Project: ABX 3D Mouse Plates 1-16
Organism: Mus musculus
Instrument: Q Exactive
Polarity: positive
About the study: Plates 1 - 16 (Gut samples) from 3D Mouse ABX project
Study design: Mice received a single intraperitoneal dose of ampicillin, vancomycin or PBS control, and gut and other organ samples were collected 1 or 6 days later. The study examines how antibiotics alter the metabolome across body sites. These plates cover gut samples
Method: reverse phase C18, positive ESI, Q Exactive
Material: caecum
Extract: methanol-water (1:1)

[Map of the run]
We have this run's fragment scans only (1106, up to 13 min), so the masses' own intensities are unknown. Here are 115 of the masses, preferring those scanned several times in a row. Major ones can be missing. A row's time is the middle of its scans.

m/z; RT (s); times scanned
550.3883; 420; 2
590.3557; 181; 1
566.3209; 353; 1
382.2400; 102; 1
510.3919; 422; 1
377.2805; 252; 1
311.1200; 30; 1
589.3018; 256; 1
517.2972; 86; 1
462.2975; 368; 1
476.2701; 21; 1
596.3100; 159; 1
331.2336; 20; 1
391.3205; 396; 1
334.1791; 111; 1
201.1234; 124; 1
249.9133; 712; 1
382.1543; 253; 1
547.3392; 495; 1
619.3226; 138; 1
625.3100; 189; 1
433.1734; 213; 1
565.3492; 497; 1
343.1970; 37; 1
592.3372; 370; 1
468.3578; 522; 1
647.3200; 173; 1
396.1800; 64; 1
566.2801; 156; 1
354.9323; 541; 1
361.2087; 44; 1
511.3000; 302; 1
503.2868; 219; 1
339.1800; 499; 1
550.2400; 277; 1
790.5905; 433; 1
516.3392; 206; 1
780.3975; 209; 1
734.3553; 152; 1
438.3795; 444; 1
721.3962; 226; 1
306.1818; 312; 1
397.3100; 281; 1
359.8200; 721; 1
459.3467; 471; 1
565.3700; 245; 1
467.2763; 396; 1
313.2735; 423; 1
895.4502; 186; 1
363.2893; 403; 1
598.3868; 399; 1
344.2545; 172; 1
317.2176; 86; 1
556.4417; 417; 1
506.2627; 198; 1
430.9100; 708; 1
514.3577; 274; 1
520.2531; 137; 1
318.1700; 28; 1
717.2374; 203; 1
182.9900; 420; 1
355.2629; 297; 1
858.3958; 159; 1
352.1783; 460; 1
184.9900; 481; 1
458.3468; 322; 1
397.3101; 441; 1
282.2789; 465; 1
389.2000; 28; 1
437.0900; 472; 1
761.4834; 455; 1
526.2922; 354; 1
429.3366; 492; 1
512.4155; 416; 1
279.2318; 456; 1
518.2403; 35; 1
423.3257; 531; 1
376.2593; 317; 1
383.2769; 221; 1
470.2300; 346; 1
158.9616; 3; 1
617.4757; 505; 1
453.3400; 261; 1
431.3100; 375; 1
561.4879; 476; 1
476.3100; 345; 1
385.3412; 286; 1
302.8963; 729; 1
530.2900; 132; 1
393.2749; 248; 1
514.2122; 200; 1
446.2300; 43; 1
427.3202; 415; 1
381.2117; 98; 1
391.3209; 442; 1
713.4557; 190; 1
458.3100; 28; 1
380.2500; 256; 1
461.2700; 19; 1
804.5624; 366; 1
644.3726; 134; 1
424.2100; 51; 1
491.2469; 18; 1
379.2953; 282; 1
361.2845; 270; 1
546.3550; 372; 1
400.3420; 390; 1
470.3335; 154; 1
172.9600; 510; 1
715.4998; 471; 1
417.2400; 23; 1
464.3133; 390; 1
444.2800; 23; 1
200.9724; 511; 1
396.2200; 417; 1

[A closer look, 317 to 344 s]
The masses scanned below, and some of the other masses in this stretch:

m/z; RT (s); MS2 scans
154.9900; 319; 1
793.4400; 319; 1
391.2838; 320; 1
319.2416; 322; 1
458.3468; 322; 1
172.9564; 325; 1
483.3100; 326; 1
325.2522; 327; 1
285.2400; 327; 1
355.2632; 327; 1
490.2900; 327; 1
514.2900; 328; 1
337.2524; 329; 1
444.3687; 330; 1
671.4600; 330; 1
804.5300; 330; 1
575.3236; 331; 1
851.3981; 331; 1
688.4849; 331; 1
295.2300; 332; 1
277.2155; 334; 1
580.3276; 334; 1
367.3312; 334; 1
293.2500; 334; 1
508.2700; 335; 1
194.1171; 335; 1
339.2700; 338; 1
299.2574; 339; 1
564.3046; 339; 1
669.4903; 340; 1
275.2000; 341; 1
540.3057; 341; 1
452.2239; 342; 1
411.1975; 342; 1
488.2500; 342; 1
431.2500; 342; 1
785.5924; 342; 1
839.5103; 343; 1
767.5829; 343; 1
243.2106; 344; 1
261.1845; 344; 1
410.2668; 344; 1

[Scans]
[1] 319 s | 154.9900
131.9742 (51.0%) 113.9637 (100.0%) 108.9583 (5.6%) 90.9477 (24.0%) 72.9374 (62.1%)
Reads as inorganic or metal-containing ion. Confidence 0.80.

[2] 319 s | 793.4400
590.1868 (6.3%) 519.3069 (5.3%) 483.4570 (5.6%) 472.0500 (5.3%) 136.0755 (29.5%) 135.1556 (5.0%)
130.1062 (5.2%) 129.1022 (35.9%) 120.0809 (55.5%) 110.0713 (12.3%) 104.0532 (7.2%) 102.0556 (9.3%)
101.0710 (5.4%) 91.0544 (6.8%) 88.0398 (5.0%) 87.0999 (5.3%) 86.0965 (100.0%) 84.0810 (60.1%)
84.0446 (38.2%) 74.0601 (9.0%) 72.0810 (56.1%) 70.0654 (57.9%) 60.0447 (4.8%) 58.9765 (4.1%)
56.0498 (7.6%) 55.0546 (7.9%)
By mass alone: 129.1022 C6H13N2O+, 120.0809 C8H10N+, 110.0713 C5H8N3+, 102.0556 C4H8NO2+, 101.0710 C4H9N2O+, 91.0544 C7H7+, 88.0398 C3H6NO2+, 86.0965 C5H12N+, 84.0810 C5H10N+, 84.0446 C4H6NO+, 74.0601 C3H8NO+, 72.0810 C4H10N+, 70.0654 C4H8N+, 56.0498 C3H6N+, 55.0546 C4H7+. Often a marker: 120.0809 (phenylalanine immonium), 86.0965 (leucine or isoleucine immonium), 84.0810 (lysine or pipecolate immonium); isomers are possible.

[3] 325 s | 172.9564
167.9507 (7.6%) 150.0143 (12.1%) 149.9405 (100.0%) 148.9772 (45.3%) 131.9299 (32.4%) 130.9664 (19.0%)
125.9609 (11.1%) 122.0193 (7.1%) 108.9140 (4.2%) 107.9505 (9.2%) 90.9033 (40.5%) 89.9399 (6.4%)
Reads as inorganic or metal-containing ion. Confidence 0.80.

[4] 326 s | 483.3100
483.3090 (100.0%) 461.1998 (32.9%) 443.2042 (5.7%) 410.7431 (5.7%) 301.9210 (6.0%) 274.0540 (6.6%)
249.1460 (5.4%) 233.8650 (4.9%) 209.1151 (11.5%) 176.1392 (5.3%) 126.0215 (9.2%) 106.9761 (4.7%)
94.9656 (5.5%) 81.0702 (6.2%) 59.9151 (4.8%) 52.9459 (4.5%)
Ion formula probably C28H44NaO5+. This scan alone may not settle the call.

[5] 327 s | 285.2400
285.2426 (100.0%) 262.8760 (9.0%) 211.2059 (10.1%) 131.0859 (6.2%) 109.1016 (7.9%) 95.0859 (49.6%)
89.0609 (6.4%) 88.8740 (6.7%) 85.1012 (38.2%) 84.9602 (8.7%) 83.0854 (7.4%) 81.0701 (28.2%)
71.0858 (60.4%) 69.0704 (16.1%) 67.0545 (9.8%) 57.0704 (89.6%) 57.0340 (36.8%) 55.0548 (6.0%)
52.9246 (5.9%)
Ion formula probably C17H33O3+. Confidence 0.80.
Peaks: m/z 285.2426 C17H33O3+ precursor | m/z 211.2059 C14H27O+ | m/z 131.0859 C10H11+ | m/z 109.1016 C8H13+ | m/z 95.0859 C7H11+ | m/z 85.1012 C6H13+ | m/z 83.0854 C6H11+ | m/z 81.0701 C6H9+ | m/z 71.0858 C5H11+ | m/z 69.0704 C5H9+ | m/z 67.0545 C5H7+ | m/z 57.0704 C4H9+ | m/z 57.0340 C3H5O+ | m/z 55.0548 C4H7+

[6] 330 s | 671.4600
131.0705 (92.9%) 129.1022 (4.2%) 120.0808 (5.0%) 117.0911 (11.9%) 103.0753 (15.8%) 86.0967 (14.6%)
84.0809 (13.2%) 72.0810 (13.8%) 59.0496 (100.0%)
Ranked ion formulas (unconfirmed): C32H68N2O10P+, score 0.37. By mass alone: 131.0705 C6H11O3+, 117.0911 C6H13O2+, 103.0753 C5H11O2+, 86.0967 C5H12N+, 84.0809 C5H10N+, 72.0810 C4H10N+, 59.0496 C3H7O+.

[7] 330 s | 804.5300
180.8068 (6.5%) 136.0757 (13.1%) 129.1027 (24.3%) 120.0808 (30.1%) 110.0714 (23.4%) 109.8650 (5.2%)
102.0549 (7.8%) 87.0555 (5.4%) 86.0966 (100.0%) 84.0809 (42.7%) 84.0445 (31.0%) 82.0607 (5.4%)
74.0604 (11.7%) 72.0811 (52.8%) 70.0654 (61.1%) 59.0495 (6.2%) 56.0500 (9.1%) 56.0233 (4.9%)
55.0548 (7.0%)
By mass alone: 136.0757 C8H10NO+, 129.1027 C6H13N2O+, 120.0808 C8H10N+, 110.0714 C5H8N3+, 102.0549 C4H8NO2+, 87.0555 C3H7N2O+, 86.0966 C5H12N+, 84.0809 C5H10N+, 84.0445 C4H6NO+, 74.0604 C3H8NO+, 72.0811 C4H10N+, 70.0654 C4H8N+, 59.0495 C3H7O+, 56.0500 C3H6N+, 55.0548 C4H7+. Often a marker: 120.0808 (phenylalanine immonium), 110.0714 (histidine immonium), 86.0966 (leucine or isoleucine immonium); isomers are possible.

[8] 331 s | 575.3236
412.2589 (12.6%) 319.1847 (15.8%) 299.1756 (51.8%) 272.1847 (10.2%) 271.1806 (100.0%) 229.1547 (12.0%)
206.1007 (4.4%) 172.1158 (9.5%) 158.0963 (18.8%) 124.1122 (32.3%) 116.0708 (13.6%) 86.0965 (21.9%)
By mass alone: 158.0963 C11H12N+, 124.1122 C8H14N+, 116.0708 C5H10NO2+, 86.0965 C5H12N+. Often a marker: 86.0965 (leucine or isoleucine immonium); isomers are possible.

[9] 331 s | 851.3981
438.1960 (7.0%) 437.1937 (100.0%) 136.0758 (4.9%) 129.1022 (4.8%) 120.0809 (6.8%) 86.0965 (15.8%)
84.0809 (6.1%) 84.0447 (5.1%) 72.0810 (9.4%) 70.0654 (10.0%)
By mass alone: 120.0809 C8H10N+, 86.0965 C5H12N+, 84.0809 C5H10N+, 84.0447 C4H6NO+, 72.0810 C4H10N+, 70.0654 C4H8N+. Often a marker: 86.0965 (leucine or isoleucine immonium); isomers are possible.

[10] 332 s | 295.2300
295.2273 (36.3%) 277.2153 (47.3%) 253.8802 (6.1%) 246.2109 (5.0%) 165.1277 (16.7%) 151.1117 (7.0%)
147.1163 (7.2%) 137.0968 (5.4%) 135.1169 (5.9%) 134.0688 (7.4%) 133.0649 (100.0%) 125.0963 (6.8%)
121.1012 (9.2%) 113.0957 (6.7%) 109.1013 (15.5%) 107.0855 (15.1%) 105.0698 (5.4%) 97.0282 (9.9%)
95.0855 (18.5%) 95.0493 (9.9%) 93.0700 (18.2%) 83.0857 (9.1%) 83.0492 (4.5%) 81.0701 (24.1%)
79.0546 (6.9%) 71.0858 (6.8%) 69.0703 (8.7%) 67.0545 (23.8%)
By mass alone: 95.0855 C7H11+, 95.0493 C6H7O+, 93.0700 C7H9+, 83.0857 C6H11+, 81.0701 C6H9+, 79.0546 C6H7+, 71.0858 C5H11+, 69.0703 C5H9+, 67.0545 C5H7+.

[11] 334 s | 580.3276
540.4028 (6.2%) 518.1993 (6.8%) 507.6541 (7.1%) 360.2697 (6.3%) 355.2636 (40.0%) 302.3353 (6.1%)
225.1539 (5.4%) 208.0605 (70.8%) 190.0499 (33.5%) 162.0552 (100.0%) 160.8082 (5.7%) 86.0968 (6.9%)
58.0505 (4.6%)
Ranked ion formulas (unconfirmed): C34H46NO7+, score 0.41; C29H51NNaO7S+, score 0.13. By mass alone: 86.0968 C5H12N+.

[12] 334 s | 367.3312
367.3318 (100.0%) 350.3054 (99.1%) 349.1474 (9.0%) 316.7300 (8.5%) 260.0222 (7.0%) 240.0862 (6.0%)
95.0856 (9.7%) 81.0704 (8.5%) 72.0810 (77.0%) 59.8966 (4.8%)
A weak lead: FA 18:2;O amide of putrescine, C22H42N2O2, [M+H]+. Confidence 0.68.
Peaks: m/z 367.3318 C22H43N2O2+ precursor | m/z 350.3054 C22H40NO2+ | m/z 95.0856 C7H11+ | m/z 81.0704 C6H9+ | m/z 72.0810 C4H10N+

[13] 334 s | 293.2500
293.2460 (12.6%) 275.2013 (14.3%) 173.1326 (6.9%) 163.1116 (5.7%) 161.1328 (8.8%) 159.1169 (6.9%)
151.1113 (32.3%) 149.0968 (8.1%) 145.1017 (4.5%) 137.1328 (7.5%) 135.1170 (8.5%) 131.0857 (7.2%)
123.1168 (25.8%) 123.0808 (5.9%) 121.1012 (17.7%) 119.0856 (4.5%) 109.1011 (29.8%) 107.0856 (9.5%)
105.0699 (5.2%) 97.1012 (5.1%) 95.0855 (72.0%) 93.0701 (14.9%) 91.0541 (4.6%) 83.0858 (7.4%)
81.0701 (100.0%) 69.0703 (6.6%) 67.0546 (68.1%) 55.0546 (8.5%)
Ion formula probably C19H33O2+. Confidence 0.80.
Peaks: m/z 293.2460 C19H33O2+ precursor | m/z 163.1116 C11H15O+ | m/z 161.1328 C12H17+ | m/z 159.1169 C12H15+ | m/z 151.1113 C10H15O+ | m/z 149.0968 C10H13O+ | m/z 145.1017 C11H13+ | m/z 137.1328 C10H17+ | m/z 135.1170 C10H15+ | m/z 131.0857 C10H11+ | m/z 123.1168 C9H15+ | m/z 123.0808 C8H11O+ | m/z 121.1012 C9H13+ | m/z 119.0856 C9H11+ | m/z 109.1011 C8H13+ | m/z 107.0856 C8H11+ | m/z 105.0699 C8H9+ | m/z 97.1012 C7H13+ | m/z 95.0855 C7H11+ | m/z 93.0701 C7H9+ | m/z 91.0541 C7H7+ | m/z 83.0858 C6H11+ | m/z 81.0701 C6H9+ | m/z 69.0703 C5H9+ | m/z 67.0546 C5H7+ | m/z 55.0546 C4H7+

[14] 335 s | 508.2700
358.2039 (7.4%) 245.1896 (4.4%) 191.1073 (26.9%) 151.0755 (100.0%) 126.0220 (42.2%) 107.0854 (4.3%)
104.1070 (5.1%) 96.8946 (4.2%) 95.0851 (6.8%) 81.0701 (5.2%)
Ion formula probably C27H42NO6S+. This scan alone may not settle the call. Confidence 0.68.
Peaks: m/z 358.2039 C18H32NO4S+ | m/z 245.1896 C17H25O+ | m/z 191.1073 C12H15O2+ | m/z 151.0755 C9H11O2+ | m/z 126.0220 C2H8NO3S+ | m/z 107.0854 C8H11+ | m/z 104.1070 C5H14NO+ | m/z 95.0851 C7H11+ | m/z 81.0701 C6H9+
Structure candidates for C27H41NO6S [M+H]+, most likely first: CC(=CCCC1(C)CCc2cc(O)c(C)c(C)c2O1)CCC=C(C)CCC(=O)NCCS(=O)(=O)O (in silico): 13% | something else: 87%

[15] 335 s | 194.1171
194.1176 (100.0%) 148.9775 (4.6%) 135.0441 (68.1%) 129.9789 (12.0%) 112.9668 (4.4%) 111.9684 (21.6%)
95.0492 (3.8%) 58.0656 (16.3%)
Ion C11H16NO2+, likely [M]+ of C11H16NO2; structure open. Confidence 0.72.
Peaks: m/z 194.1176 C11H16NO2+ precursor | m/z 135.0441 C8H7O2+ | m/z 95.0492 C6H7O+ | m/z 58.0656 C3H8N+
Structure candidates for C11H16NO2 [M]+, most likely first: (4-carboxyphenyl)methyl-trimethylazanium, C[N+](C)(C)Cc1ccc(C(=O)O)cc1: 50% | something else: 50%

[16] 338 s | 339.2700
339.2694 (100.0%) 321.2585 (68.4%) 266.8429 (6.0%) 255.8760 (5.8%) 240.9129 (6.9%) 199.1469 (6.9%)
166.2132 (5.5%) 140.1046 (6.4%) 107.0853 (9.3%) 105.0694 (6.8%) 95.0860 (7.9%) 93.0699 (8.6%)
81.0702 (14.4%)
By mass alone: 107.0853 C8H11+, 105.0694 C8H9+, 95.0860 C7H11+, 93.0699 C7H9+, 81.0702 C6H9+.

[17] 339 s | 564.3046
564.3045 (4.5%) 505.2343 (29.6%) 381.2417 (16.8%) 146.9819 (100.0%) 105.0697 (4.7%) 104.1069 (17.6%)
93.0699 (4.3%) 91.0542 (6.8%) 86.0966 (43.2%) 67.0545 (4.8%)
Probably LPC 20:5, C28H48NO7P, as [M+Na]+. Confidence 0.79.
Peaks: m/z 564.3045 C28H48NNaO7P+ precursor | m/z 505.2343 C25H39NaO7P+ | m/z 146.9819 C2H5NaO4P+ | m/z 105.0697 C8H9+ | m/z 104.1069 C5H14NO+ | m/z 93.0699 C7H9+ | m/z 91.0542 C7H7+ | m/z 86.0966 C5H12N+ | m/z 67.0545 C5H7+

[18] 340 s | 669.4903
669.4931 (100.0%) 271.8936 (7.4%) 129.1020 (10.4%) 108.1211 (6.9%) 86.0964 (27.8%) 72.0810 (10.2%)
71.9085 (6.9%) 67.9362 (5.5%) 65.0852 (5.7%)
Ion formula probably C34H65N6O7+. Confidence 0.56.
Peaks: m/z 669.4931 C34H65N6O7+ precursor | m/z 129.1020 C6H13N2O+ | m/z 86.0964 C5H12N+ | m/z 72.0810 C4H10N+
Structure candidates for C34H61N5O7 [M+NH4]+, most likely first: emericellamide B, CCCCCCC(C)CC(C)C1OC(=O)C(C)NC(=O)C(C)NC(=O)C(CC(C)C)NC(=O)C(C(C)C)NC(=O)CNC(=O)C1C: 16% | something else: 84%

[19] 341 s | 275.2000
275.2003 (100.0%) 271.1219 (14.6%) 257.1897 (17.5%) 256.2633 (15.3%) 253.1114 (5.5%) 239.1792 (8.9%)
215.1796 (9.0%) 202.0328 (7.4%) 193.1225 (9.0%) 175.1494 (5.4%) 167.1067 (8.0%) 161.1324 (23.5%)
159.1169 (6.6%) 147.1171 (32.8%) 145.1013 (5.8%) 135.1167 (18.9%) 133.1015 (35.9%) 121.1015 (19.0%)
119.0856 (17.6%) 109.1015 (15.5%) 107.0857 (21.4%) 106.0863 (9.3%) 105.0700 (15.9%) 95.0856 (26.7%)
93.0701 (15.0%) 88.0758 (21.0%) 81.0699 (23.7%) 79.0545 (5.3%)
Precursor loses H2O to 257.1897, 2 H2O to 239.1792, C2H4O2 to 215.1796. By mass alone: 161.1324 C12H17+, 159.1169 C12H15+, 147.1171 C11H15+, 145.1013 C11H13+, 135.1167 C10H15+, 133.1015 C10H13+, 121.1015 C9H13+, 119.0856 C9H11+, 109.1015 C8H13+, 107.0857 C8H11+, 105.0700 C8H9+, 95.0856 C7H11+, 93.0701 C7H9+, 81.0699 C6H9+, 79.0545 C6H7+.

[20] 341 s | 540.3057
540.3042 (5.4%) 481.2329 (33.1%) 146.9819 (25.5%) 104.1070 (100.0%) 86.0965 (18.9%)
Ion C26H48NNaO7P+, likely [M+Na]+ of C26H48NO7P; structure open. Confidence 0.98. Class: Glycerophospholipids.
Peaks: m/z 540.3042 C26H48NNaO7P+ precursor | m/z 481.2329 C23H39NaO7P+ | m/z 146.9819 C2H5NaO4P+ | m/z 104.1070 C5H14NO+ | m/z 86.0965 C5H12N+

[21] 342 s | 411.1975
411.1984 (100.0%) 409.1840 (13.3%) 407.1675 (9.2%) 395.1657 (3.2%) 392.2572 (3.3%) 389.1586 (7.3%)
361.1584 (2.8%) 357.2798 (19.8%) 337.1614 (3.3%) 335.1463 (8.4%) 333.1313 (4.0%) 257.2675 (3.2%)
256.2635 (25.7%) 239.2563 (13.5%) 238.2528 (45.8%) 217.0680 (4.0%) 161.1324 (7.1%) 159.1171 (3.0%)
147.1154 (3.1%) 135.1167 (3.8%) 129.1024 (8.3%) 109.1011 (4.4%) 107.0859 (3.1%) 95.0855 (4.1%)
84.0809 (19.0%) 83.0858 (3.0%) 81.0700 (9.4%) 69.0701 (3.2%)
By mass alone: 161.1324 C12H17+, 159.1171 C12H15+, 135.1167 C10H15+, 129.1024 C6H13N2O+, 109.1011 C8H13+, 107.0859 C8H11+, 95.0855 C7H11+, 84.0809 C5H10N+, 83.0858 C6H11+, 81.0700 C6H9+, 69.0701 C5H9+. Often a marker: 84.0809 (lysine or pipecolate immonium); isomers are possible.

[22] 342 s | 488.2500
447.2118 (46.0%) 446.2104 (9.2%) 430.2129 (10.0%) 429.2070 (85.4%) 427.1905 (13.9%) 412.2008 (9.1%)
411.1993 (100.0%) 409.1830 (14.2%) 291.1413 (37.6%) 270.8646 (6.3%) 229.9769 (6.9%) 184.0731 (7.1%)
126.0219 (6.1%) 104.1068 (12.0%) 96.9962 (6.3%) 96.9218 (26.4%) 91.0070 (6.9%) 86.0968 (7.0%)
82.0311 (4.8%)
By mass alone: 104.1068 C5H14NO+, 86.0968 C5H12N+.

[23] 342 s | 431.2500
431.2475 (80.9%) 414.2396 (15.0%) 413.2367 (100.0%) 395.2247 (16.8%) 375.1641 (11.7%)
Ranked ion formulas (unconfirmed): C18H39O11+, score 0.18.

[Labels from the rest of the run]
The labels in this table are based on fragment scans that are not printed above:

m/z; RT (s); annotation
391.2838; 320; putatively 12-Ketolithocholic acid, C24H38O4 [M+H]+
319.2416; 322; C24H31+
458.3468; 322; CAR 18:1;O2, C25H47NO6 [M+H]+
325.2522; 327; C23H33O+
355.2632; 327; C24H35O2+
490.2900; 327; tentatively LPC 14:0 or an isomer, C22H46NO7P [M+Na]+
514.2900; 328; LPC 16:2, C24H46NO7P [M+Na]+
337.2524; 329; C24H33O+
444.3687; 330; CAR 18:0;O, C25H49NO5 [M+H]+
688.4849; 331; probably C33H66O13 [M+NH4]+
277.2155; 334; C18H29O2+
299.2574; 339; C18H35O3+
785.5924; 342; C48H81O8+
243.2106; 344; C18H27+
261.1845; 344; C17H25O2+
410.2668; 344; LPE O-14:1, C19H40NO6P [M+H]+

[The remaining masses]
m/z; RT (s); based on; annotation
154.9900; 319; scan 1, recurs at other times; probably an inorganic or metal-containing ion (perhaps background, or a peak's tail)
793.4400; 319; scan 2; not assigned
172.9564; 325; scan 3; probably an inorganic or metal-containing ion
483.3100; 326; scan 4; tentatively C28H44NaO5+
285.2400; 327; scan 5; tentatively C17H33O3+
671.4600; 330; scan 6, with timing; probably [M+H]+ of the molecule that gives 688.4849 (C33H66O13)
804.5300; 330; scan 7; not assigned
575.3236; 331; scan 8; not assigned
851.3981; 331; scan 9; not assigned
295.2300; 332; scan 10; not assigned
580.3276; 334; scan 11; not assigned
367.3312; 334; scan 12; tentatively FA 18:2;O amide of putrescine, C22H42N2O2 [M+H]+
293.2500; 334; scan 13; tentatively C19H33O2+
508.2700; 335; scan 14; tentatively C27H42NO6S+
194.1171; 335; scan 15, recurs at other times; probably C11H16NO2 [M]+ (perhaps background, or a peak's tail)
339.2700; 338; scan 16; not assigned
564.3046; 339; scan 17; likely LPC 20:5, C28H48NO7P [M+Na]+
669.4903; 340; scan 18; tentatively C34H65N6O7+
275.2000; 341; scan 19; not assigned
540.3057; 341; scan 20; probably C26H48NO7P [M+Na]+
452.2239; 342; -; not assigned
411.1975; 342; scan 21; not assigned
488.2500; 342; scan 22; not assigned
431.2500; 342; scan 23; not assigned
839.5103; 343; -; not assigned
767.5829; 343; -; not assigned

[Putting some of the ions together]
- At 331 s, 2 masses probably come from one molecule, C33H66O13: 688.4849 [M+NH4]+ and 671.4600 [M+H]+.